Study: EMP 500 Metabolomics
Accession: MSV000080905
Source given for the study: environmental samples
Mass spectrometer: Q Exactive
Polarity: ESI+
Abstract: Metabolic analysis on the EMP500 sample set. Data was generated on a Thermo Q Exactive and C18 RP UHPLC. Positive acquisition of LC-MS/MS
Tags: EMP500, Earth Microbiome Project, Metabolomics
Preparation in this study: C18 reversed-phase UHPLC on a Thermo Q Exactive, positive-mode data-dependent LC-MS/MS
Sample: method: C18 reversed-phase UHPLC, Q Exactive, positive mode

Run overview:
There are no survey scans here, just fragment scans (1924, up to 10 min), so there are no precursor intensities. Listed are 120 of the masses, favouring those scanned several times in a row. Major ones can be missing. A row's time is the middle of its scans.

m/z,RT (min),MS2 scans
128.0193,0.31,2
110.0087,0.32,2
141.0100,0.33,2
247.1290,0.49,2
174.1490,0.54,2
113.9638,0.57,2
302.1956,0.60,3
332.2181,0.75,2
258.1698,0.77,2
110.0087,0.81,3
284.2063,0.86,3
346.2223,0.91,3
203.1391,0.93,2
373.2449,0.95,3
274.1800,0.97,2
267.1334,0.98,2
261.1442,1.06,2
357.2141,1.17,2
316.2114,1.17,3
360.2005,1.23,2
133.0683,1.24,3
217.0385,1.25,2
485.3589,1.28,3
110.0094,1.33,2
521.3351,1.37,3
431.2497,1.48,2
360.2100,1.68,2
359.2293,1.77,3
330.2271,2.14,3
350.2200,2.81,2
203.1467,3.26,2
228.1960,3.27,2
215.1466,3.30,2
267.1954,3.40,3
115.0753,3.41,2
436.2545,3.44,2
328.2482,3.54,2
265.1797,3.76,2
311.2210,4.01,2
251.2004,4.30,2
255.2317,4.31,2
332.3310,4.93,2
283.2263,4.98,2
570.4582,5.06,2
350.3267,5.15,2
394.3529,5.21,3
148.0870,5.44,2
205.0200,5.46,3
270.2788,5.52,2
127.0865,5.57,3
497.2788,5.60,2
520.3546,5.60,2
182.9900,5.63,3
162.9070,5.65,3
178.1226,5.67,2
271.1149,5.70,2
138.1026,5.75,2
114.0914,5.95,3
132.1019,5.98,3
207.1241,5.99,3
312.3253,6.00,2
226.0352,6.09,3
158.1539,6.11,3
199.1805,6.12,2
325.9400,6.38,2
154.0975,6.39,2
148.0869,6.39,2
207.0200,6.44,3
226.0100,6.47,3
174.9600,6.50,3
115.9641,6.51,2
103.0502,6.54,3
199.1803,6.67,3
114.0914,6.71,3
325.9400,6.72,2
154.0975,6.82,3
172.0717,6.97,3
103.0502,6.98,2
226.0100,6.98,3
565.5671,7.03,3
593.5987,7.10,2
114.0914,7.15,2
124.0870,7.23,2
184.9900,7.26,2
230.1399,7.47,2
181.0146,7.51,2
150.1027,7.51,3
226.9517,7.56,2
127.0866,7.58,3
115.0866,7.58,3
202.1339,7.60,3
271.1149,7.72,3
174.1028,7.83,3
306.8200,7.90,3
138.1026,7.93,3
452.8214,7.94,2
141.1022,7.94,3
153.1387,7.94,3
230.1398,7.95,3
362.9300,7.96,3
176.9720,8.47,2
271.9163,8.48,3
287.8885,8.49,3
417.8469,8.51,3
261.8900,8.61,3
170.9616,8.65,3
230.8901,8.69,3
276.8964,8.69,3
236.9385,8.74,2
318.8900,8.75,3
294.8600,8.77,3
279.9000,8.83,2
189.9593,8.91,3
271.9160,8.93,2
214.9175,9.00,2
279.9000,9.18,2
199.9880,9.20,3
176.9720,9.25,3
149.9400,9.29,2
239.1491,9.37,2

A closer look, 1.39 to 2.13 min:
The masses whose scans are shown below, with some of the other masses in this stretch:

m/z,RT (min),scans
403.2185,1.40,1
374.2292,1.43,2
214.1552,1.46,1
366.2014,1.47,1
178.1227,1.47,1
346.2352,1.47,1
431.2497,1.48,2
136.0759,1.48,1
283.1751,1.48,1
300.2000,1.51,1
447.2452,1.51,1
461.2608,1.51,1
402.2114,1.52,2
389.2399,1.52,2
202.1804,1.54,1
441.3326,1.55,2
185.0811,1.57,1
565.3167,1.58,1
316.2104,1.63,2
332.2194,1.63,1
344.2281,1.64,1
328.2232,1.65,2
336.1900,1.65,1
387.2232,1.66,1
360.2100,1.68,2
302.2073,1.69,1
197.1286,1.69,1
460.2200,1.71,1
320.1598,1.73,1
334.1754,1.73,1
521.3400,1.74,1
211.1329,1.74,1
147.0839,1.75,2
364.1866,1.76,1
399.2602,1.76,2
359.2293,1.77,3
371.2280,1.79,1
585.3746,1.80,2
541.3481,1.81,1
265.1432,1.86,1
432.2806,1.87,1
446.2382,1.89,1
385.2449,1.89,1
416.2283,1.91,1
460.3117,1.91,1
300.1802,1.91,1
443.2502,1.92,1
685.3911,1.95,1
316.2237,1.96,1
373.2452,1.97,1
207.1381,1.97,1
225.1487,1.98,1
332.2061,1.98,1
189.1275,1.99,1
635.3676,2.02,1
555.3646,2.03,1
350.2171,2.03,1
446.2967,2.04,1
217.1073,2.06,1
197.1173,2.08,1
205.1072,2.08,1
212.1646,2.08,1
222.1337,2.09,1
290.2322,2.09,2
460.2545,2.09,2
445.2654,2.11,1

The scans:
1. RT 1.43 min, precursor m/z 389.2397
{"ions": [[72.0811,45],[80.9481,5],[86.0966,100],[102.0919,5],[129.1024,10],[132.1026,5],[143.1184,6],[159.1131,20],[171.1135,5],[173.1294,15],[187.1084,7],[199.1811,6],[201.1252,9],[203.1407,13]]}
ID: Likely formula C17H32N4O6 ([M+H]+, ion C17H33N4O6+). Class: Polypeptides.
Fragment ions: 72.0811 C4H10N+; 86.0966 C5H12N+; 102.0919 C5H12NO+; 129.1024 C6H13N2O+; 132.1026 C6H14NO2+; 143.1184 C7H15N2O+; 159.1131 C7H15N2O2+; 171.1135 C8H15N2O2+; 173.1294 C8H17N2O2+; 187.1084 C8H15N2O3+; 199.1811 C11H23N2O+; 203.1407 C12H17N3+•

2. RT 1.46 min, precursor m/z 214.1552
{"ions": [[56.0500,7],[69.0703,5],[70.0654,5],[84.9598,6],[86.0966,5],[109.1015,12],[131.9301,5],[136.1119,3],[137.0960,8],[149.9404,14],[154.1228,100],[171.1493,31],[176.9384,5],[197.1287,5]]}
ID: Tentative composition C10H20N3O2+.
Fragment ions: 56.0500 C3H6N+; 69.0703 C5H9+; 70.0654 C4H8N+; 86.0966 C5H12N+; 109.1015 C8H13+; 137.0960 C9H13O+ loss of CH7N3O; 154.1228 C9H16NO+ loss of CH4N2O; 171.1493 C9H19N2O+ loss of HNCO; 197.1287 C10H17N2O2+ loss of NH3
Ranked candidates for C10H19N3O2 [M+H]+: 0.12 2-[1-(aminomethyl)cyclohexyl]-N-carbamoylacetamide, NCC1(CC(=O)NC(N)=O)CCCCC1; 0.07 6-[(4S,5R)-5-methyl-2-oxoimidazolidin-4-yl]hexanamide, CC1NC(=O)NC1CCCCCC(N)=O; 0.81 not listed

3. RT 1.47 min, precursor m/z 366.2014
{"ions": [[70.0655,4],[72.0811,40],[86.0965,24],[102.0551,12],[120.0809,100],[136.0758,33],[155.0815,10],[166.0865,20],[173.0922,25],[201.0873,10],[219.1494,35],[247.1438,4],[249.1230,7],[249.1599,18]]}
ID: Tentatively Val-Phe-Thr, CC(C)C(N)C(=O)NC(Cc1ccccc1)C(=O)NC(C(=O)O)C(C)O or a related isomer (C18H27N3O5, [M+H]+). Class: Polypeptides.
Fragment ions: 70.0655 C4H8N+; 72.0811 C4H10N+; 86.0965 C5H12N+; 102.0551 C4H8NO2+; 120.0809 C8H10N+; 136.0758 C8H10NO+; 155.0815 C7H11N2O2+; 166.0865 C9H12NO2+; 173.0922 C7H13N2O3+; 201.0873 C8H13N2O4+; 219.1494 C13H19N2O+; 247.1438 C14H19N2O2+; 249.1230 C13H17N2O3+; 249.1599 C14H21N2O2+

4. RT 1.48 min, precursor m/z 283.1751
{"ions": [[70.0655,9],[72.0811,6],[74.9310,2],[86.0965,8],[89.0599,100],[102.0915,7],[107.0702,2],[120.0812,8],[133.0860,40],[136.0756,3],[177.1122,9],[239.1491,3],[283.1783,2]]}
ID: Likely Hexaethylene glycol, OCCOCCOCCOCCOCCOCCO or a close isomer (C12H26O7, [M+H]+).
Fragment ions: 89.0599 C4H9O2+; 133.0860 C6H13O3+; 177.1122 C8H17O4+; 283.1783 C12H27O7+ (precursor)
Ranked candidates for C12H26O7 [M+H]+: 0.50 Hexaethylene glycol, OCCOCCOCCOCCOCCOCCO; 0.50 not listed

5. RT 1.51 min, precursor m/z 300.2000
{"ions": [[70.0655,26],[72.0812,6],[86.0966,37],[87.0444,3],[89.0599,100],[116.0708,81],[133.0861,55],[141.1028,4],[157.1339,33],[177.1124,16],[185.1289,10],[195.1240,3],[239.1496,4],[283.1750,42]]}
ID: Comes out with scan 4, and the two masses fit one molecule, C12H26O7, as [M+H]+ there and [M+NH4]+ here. That would make the ion C12H30NO7+.
Fragment ions: 89.0599 C4H9O2+; 133.0861 C6H13O3+; 283.1750 C12H27O7+ loss of NH3

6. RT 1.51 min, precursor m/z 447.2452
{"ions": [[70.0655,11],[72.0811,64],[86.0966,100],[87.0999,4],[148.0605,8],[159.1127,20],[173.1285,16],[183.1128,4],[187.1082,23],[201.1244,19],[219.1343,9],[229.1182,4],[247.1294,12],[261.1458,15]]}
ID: Likely formula C19H34N4O8 ([M+H]+, ion C19H35N4O8+). This scan alone may not settle the call.
Fragment ions: 70.0655 C4H8N+; 72.0811 C4H10N+; 86.0966 C5H12N+; 148.0605 C5H10NO4+; 159.1127 C7H15N2O2+; 173.1285 C8H17N2O2+; 183.1128 C9H15N2O2+; 187.1082 C8H15N2O3+; 201.1244 C9H17N2O3+; 219.1343 C9H19N2O4+; 229.1182 C10H17N2O4+; 247.1294 C10H19N2O5+; 261.1458 C11H21N2O5+
Ranked candidates for C19H34N4O8 [M+H]+: 0.12 CCC(C)C(N)C(=O)NC(C(=O)NC(C(=O)NC(CC(=O)O)C(=O)O)C(C)C)C(C)O (in silico); 0.88 not listed

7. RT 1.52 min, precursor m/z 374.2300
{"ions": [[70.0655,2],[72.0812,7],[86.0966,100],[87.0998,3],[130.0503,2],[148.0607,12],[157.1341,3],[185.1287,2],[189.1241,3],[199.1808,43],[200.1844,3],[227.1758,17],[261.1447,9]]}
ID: Tentatively Ile-Ile-Glu, CCC(C)C(N)C(=O)NC(C(=O)NC(CCC(=O)O)C(=O)O)C(C)CC or a related isomer (C17H31N3O6, [M+H]+).
Fragment ions: 72.0812 C4H10N+; 86.0966 C5H12N+; 148.0607 C5H10NO4+; 199.1808 C11H23N2O+; 227.1758 C12H23N2O2+; 261.1447 C11H21N2O5+
Ranked candidates for C17H31N3O6 [M+H]+: 0.16 Ile-Ile-Glu, CCC(C)C(N)C(=O)NC(C(=O)NC(CCC(=O)O)C(=O)O)C(C)CC; 0.10 Leu-Leu-Glu, CC(C)CC(N)C(=O)NC(CC(C)C)C(=O)NC(CCC(=O)O)C(=O)O; 0.07 Ile-Leu-Glu, CCC(C)C(N)C(=O)NC(CC(C)C)C(=O)NC(CCC(=O)O)C(=O)O; 0.05 Leu-Ile-Glu, CCC(C)C(NC(=O)C(N)CC(C)C)C(=O)NC(CCC(=O)O)C(=O)O; 0.62 not listed

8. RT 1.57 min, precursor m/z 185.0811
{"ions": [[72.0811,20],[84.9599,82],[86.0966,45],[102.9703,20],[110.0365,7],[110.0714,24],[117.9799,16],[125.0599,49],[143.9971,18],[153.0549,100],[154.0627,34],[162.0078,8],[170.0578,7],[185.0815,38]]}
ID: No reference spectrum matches. No confident formula. Mass differences fit CH4O to 153.0549, C2H4O2 to 125.0599.

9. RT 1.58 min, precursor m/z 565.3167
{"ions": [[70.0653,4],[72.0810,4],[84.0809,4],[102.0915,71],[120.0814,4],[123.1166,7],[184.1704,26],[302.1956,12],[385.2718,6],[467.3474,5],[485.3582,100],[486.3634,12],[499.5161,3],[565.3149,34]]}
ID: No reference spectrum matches. No confident formula. Mass differences fit SO3 to 485.3582. Fragments with one fitting formula: 123.1166 C9H15+.

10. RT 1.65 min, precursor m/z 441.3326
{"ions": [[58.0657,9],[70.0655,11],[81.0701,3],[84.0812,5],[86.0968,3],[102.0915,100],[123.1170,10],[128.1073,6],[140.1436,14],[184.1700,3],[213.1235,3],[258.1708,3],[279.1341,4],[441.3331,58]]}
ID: Likely formula C24H44N2O5 ([M+H]+, ion C24H45N2O5+). Class: Piperidines.
Fragment ions: 58.0657 C3H8N+; 70.0655 C4H8N+; 84.0812 C5H10N+; 102.0915 C5H12NO+; 123.1170 C9H15+; 128.1073 C7H14NO+; 140.1436 C9H18N+; 441.3331 C24H45N2O5+ (precursor)
Ranked candidates for C24H44N2O5 [M+H]+: 0.16 CC1(C)CC(OC(=O)CCC(=O)OC2CC(C)(C)N(CCO)C(C)(C)C2)CC(C)(C)N1 (in silico); 0.84 not listed

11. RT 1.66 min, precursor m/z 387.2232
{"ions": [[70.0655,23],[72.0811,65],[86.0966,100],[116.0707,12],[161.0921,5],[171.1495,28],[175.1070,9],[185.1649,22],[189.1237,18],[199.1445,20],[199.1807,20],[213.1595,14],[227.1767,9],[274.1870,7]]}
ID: Tentative composition C17H31N4O6+. This ion alone may not settle the call.
Fragment ions: 70.0655 C4H8N+; 72.0811 C4H10N+; 86.0966 C5H12N+; 116.0707 C5H10NO2+; 161.0921 C6H13N2O3+; 171.1495 C9H19N2O+; 175.1070 C7H15N2O3+; 185.1649 C10H21N2O+; 189.1237 C8H17N2O3+; 199.1445 C10H19N2O2+; 199.1807 C11H23N2O+; 213.1595 C11H21N2O2+; 227.1767 C12H23N2O2+

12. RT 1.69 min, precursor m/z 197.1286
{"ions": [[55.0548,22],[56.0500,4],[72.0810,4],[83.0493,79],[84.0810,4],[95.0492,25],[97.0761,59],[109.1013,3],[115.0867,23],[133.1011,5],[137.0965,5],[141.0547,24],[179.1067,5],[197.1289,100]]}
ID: Likely formula C10H16N2O2 ([M+H]+, ion C10H17N2O2+).
Fragment ions: 55.0548 C4H7+; 56.0500 C3H6N+; 72.0810 C4H10N+; 83.0493 C5H7O+; 84.0810 C5H10N+; 95.0492 C6H7O+; 97.0761 C5H9N2+; 109.1013 C8H13+ loss of C2H4N2O2; 115.0867 C5H11N2O+ loss of C5H6O; 137.0965 C9H13O+ loss of CH4N2O; 197.1289 C10H17N2O2+ (precursor)

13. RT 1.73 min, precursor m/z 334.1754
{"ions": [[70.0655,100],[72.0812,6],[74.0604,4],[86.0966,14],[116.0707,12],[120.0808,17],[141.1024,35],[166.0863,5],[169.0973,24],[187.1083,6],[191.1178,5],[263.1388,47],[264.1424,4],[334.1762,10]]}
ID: Tentatively Ala-Phe-Pro, CC(N)C(=O)NC(Cc1ccccc1)C(=O)N1CCCC1C(=O)O or a related isomer (C17H23N3O4, [M+H]+).
Fragment ions: 70.0655 C4H8N+; 72.0812 C4H10N+; 86.0966 C5H12N+; 116.0707 C5H10NO2+; 120.0808 C8H10N+; 141.1024 C7H13N2O+; 166.0863 C9H12NO2+; 169.0973 C8H13N2O2+; 187.1083 C8H15N2O3+; 191.1178 C11H15N2O+; 263.1388 C14H19N2O3+ loss of C3H5NO; 334.1762 C17H24N3O4+ (precursor)
Ranked candidates for C17H23N3O4 [M+H]+: 0.26 Ala-Phe-Pro, CC(N)C(=O)NC(Cc1ccccc1)C(=O)N1CCCC1C(=O)O; 0.22 Ala-Pro-Phe, CC(N)C(=O)N1CCCC1C(=O)NC(Cc1ccccc1)C(=O)O; 0.52 not listed

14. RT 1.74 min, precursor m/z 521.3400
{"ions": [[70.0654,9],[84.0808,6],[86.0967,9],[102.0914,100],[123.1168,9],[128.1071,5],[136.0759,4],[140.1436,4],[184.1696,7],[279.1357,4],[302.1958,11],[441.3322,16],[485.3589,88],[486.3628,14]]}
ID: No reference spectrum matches. No confident formula. Fragments with one fitting formula: 123.1168 C9H15+, 86.0967 C5H12N+, 84.0808 C5H10N+, 70.0654 C4H8N+.

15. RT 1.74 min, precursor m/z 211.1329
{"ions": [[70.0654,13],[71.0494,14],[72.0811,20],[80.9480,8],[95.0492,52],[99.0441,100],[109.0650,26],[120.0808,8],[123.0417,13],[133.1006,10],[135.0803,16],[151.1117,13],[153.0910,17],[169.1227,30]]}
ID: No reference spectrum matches. No confident formula. Mass differences fit C2H2O to 169.1227, C2H4O2 to 151.1117. Fragments with one fitting formula: 133.1006 C10H13+, 72.0811 C4H10N+.

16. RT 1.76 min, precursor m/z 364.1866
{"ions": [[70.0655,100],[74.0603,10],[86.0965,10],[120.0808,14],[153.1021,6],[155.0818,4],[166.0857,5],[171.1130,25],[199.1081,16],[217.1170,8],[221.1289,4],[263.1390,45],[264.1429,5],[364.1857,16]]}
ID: Likely Thr-Pro-Phe, CC(O)C(N)C(=O)N1CCCC1C(=O)NC(Cc1ccccc1)C(=O)O or a close isomer (C18H25N3O5, [M+H]+). Class: Polypeptides.
Fragment ions: 70.0655 C4H8N+; 74.0603 C3H8NO+; 86.0965 C5H12N+; 120.0808 C8H10N+; 153.1021 C8H13N2O+; 166.0857 C9H12NO2+; 171.1130 C8H15N2O2+; 199.1081 C9H15N2O3+; 221.1289 C12H17N2O2+; 263.1390 C14H19N2O3+; 364.1857 C18H26N3O5+ (precursor)

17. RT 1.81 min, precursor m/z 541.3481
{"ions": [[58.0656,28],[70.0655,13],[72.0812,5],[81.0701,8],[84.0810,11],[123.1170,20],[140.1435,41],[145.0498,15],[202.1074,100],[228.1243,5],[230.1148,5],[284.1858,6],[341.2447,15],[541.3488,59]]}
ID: Tentative composition C28H49N2O8+.
Fragment ions: 58.0656 C3H8N+; 70.0655 C4H8N+; 72.0812 C4H10N+; 81.0701 C6H9+; 84.0810 C5H10N+; 123.1170 C9H15+; 140.1435 C9H18N+; 145.0498 C6H9O4+; 202.1074 C9H16NO4+; 228.1243 C11H18NO4+; 284.1858 C15H26NO4+; 341.2447 C18H33N2O4+; 541.3488 C28H49N2O8+ (precursor)

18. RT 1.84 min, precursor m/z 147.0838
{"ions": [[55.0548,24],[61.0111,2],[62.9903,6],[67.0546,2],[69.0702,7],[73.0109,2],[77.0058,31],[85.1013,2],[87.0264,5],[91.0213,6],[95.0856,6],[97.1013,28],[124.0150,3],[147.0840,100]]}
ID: Likely formula C7H14OS ([M+H]+, ion C7H15OS+).
Fragment ions: 55.0548 C4H7+ loss of C3H8OS; 61.0111 C2H5S+ loss of C5H10O; 62.9903 CH3OS+ loss of C6H12; 67.0546 C5H7+; 69.0702 C5H9+ loss of C2H6OS; 73.0109 C3H5S+ loss of C4H10O; 77.0058 C2H5OS+ loss of C5H10; 85.1013 C6H13+ loss of CH2OS; 87.0264 C4H7S+ loss of C3H8O; 91.0213 C3H7OS+ loss of C4H8; 95.0856 C7H11+; 97.1013 C7H13+ loss of H2OS; 147.0840 C7H15OS+ (precursor)

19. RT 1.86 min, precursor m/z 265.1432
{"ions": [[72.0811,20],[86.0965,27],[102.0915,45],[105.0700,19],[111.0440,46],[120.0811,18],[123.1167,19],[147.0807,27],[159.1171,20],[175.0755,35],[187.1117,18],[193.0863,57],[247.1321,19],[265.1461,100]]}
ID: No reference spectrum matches. No confident formula. Mass differences fit H2O to 247.1321. Fragments with one fitting formula: 159.1171 C12H15+, 123.1167 C9H15+, 120.0811 C8H10N+, 105.0700 C8H9+, 86.0965 C5H12N+, 72.0811 C4H10N+. Commonly read as 120.0811 (phenylalanine immonium), 86.0965 (leucine or isoleucine immonium), though other structures fit.

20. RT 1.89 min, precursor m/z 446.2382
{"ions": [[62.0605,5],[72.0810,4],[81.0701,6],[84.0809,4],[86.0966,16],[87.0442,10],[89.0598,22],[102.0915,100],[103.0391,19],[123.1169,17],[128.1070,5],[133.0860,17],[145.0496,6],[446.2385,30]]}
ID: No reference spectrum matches. Candidate ion formulas, none certain: C21H36NO9+ 0.53. If C21H36NO9+: fragments: 145.0496 C6H9O4+, 133.0860 C6H13O3+, 123.1169 C9H15+, 103.0391 C4H7O3+, 89.0598 C4H9O2+, 87.0442 C4H7O2+, 81.0701 C6H9+.

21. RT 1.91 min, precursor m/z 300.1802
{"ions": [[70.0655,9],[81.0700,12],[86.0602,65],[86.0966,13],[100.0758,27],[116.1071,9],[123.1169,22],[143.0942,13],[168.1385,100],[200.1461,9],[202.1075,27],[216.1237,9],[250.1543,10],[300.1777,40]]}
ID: Ion formula C15H26NO5+; adduct and structure open. This scan alone may not settle the call.
Fragment ions: 81.0700 C6H9+; 123.1169 C9H15+; 168.1385 C10H18NO+; 202.1075 C9H16NO4+ loss of C6H10O; 216.1237 C10H18NO4+ loss of C5H8O; 300.1777 C15H26NO5+ (precursor)

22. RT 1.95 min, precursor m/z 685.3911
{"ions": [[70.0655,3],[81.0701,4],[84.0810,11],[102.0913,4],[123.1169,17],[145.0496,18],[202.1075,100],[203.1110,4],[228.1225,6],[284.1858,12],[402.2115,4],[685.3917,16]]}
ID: Tentative composition C34H57N2O12+.
Fragment ions: 84.0810 C5H10N+; 123.1169 C9H15+; 145.0496 C6H9O4+; 202.1075 C9H16NO4+; 228.1225 C11H18NO4+; 284.1858 C15H26NO4+; 685.3917 C34H57N2O12+ (precursor)
Ranked candidates for C34H56N2O12 [M+H]+: 0.19 CC1(C)CC(OC(=O)CCC(=O)OC2CC(C)(C)N(CCOC(=O)CCC(=O)O)C(C)(C)C2)CC(C)(C)N1CCOC(=O)CCC(=O)O (in silico); 0.81 not listed

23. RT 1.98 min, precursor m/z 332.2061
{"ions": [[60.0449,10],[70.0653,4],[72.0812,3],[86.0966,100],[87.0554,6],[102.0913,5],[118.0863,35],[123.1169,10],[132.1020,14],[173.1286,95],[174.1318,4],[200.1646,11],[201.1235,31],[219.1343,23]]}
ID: Tentative composition C16H30NO6+. This scan alone may not settle the call.
Fragment ions: 60.0449 C2H6NO+; 86.0966 C5H12N+; 102.0913 C5H12NO+; 118.0863 C5H12NO2+; 123.1169 C9H15+; 132.1020 C6H14NO2+; 200.1646 C11H22NO2+

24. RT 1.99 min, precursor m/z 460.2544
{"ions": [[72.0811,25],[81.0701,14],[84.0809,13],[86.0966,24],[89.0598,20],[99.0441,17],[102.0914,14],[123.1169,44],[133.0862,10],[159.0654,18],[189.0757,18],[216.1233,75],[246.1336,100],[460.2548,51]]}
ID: Likely formula C22H37NO9 ([M+H]+, ion C22H38NO9+).
Fragment ions: 72.0811 C4H10N+; 81.0701 C6H9+; 84.0809 C5H10N+; 86.0966 C5H12N+; 89.0598 C4H9O2+; 99.0441 C5H7O2+; 102.0914 C5H12NO+; 123.1169 C9H15+; 133.0862 C6H13O3+; 159.0654 C7H11O4+; 189.0757 C8H13O5+; 216.1233 C10H18NO4+; 246.1336 C11H20NO5+; 460.2548 C22H38NO9+ (precursor)
Ranked candidates for C22H37NO9 [M+H]+: 0.20 COC(=O)CCC(=O)OC1CC(C)(C)N(CCOC(=O)CCC(=O)OCCO)C(C)(C)C1 (in silico); 0.80 not listed

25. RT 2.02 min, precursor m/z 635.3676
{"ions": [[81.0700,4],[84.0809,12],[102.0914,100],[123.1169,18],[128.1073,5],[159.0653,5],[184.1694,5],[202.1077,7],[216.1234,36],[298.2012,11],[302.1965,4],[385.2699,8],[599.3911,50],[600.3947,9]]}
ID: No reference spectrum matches. No confident formula. Mass differences fit HCl to 599.3911. Fragments with one fitting formula: 123.1169 C9H15+, 84.0809 C5H10N+.

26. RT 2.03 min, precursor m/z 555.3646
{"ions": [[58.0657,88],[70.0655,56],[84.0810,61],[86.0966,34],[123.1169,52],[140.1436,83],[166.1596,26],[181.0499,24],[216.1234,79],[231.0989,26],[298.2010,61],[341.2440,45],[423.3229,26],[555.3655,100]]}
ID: Likely formula C29H50N2O8 ([M+H]+, ion C29H51N2O8+).
Fragment ions: 58.0657 C3H8N+; 70.0655 C4H8N+; 84.0810 C5H10N+; 86.0966 C5H12N+; 123.1169 C9H15+; 140.1436 C9H18N+; 166.1596 C11H20N+; 181.0499 C9H9O4+; 216.1234 C10H18NO4+; 231.0989 C9H15N2O5+; 298.2010 C16H28NO4+; 341.2440 C18H33N2O4+; 423.3229 C24H43N2O4+; 555.3655 C29H51N2O8+ (precursor)

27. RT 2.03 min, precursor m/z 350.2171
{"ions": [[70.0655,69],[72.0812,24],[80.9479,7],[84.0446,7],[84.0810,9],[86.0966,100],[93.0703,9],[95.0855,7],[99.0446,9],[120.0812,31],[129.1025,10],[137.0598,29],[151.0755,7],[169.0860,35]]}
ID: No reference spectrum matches. Candidate ion formulas, none certain: C16H32NO7+ 0.75. If C16H32NO7+: peaks explained: 169.0860 C9H13O3+, 151.0755 C9H11O2+, 137.0598 C8H9O2+, 99.0446 C5H7O2+, 95.0855 C7H11+, 93.0703 C7H9+.

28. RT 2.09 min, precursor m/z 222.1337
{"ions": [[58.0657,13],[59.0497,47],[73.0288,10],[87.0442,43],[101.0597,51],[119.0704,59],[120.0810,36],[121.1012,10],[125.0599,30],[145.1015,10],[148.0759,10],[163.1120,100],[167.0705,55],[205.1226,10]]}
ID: Ion formula C9H20NO5+; adduct and structure open. This scan alone may not settle the call.
Fragment ions: 59.0497 C3H7O+; 73.0288 C3H5O2+; 87.0442 C4H7O2+; 101.0597 C5H9O2+; 119.0704 C5H11O3+; 125.0599 C7H9O2+

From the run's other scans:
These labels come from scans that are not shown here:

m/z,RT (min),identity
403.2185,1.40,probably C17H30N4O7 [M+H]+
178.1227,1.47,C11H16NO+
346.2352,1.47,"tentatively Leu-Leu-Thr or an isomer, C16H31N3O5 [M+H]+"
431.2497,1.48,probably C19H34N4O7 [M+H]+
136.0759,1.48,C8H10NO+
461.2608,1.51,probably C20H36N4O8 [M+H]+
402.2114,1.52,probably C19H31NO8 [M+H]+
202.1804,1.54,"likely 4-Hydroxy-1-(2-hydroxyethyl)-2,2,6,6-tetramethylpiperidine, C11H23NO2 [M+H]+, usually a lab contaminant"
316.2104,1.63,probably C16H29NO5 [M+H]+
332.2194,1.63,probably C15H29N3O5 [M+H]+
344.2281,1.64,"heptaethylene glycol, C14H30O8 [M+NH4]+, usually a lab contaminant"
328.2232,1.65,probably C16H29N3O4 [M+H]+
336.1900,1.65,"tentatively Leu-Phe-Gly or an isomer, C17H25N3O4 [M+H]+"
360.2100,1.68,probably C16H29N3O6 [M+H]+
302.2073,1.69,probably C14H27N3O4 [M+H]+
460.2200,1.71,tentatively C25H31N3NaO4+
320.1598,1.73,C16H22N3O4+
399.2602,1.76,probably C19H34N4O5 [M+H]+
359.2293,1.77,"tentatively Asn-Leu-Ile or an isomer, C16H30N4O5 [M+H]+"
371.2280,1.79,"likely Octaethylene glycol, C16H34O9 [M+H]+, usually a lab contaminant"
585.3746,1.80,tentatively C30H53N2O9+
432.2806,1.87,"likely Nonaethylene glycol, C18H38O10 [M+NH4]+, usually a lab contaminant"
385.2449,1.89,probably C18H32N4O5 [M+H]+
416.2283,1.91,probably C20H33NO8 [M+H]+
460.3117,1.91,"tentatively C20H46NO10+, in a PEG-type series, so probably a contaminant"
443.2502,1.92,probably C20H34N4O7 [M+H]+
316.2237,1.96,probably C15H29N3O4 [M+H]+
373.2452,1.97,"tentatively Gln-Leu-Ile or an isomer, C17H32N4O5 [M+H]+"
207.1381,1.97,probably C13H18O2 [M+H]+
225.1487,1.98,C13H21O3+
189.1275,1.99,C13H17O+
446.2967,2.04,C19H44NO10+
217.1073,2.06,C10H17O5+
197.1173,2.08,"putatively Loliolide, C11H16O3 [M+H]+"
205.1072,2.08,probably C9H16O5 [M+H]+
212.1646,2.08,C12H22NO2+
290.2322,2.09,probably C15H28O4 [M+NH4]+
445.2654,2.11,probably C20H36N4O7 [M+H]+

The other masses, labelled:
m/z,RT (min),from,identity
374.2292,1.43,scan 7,"tentatively Ile-Ile-Glu or an isomer, C17H31N3O6 [M+H]+"
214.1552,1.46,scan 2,tentatively C10H20N3O2+
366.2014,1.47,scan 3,"tentatively Val-Phe-Thr or an isomer, C18H27N3O5 [M+H]+"
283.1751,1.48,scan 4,"likely Hexaethylene glycol or an isomer, C12H26O7 [M+H]+, usually a lab contaminant"
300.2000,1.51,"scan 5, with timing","probably [M+NH4]+ of the molecule that gives 283.1751 (likely Hexaethylene glycol or an isomer), usually a lab contaminant"
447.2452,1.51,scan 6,probably C19H34N4O8 [M+H]+
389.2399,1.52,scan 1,probably C17H32N4O6 [M+H]+
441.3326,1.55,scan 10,probably C24H44N2O5 [M+H]+
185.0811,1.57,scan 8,not assigned
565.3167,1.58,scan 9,not assigned
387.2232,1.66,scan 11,tentatively C17H31N4O6+
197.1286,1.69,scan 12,probably C10H16N2O2 [M+H]+
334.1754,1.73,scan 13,"tentatively Ala-Phe-Pro or an isomer, C17H23N3O4 [M+H]+"
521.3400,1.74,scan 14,not assigned
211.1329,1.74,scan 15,not assigned
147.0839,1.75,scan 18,probably C7H14OS [M+H]+
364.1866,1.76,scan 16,"likely Thr-Pro-Phe or an isomer, C18H25N3O5 [M+H]+"
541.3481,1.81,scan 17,tentatively C28H49N2O8+
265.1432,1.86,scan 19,not assigned
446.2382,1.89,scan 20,not assigned
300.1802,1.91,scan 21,probably C15H26NO5+
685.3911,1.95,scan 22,tentatively C34H57N2O12+
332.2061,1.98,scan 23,tentatively C16H30NO6+
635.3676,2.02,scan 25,not assigned
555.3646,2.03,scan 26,probably C29H50N2O8 [M+H]+
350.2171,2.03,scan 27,not assigned
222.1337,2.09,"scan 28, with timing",probably [M+NH4]+ of the molecule that gives 205.1072 (C9H16O5)
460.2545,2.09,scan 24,probably C22H37NO9 [M+H]+

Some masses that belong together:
- At 1.48 min, 2 masses probably come from one molecule, likely Hexaethylene glycol or an isomer (C12H26O7), usually a lab contaminant: 283.1751 [M+H]+ and 300.2000 [M+NH4]+.
- At 2.08 min, 2 masses probably come from one molecule, C9H16O5: 205.1072 [M+H]+ and 222.1337 [M+NH4]+.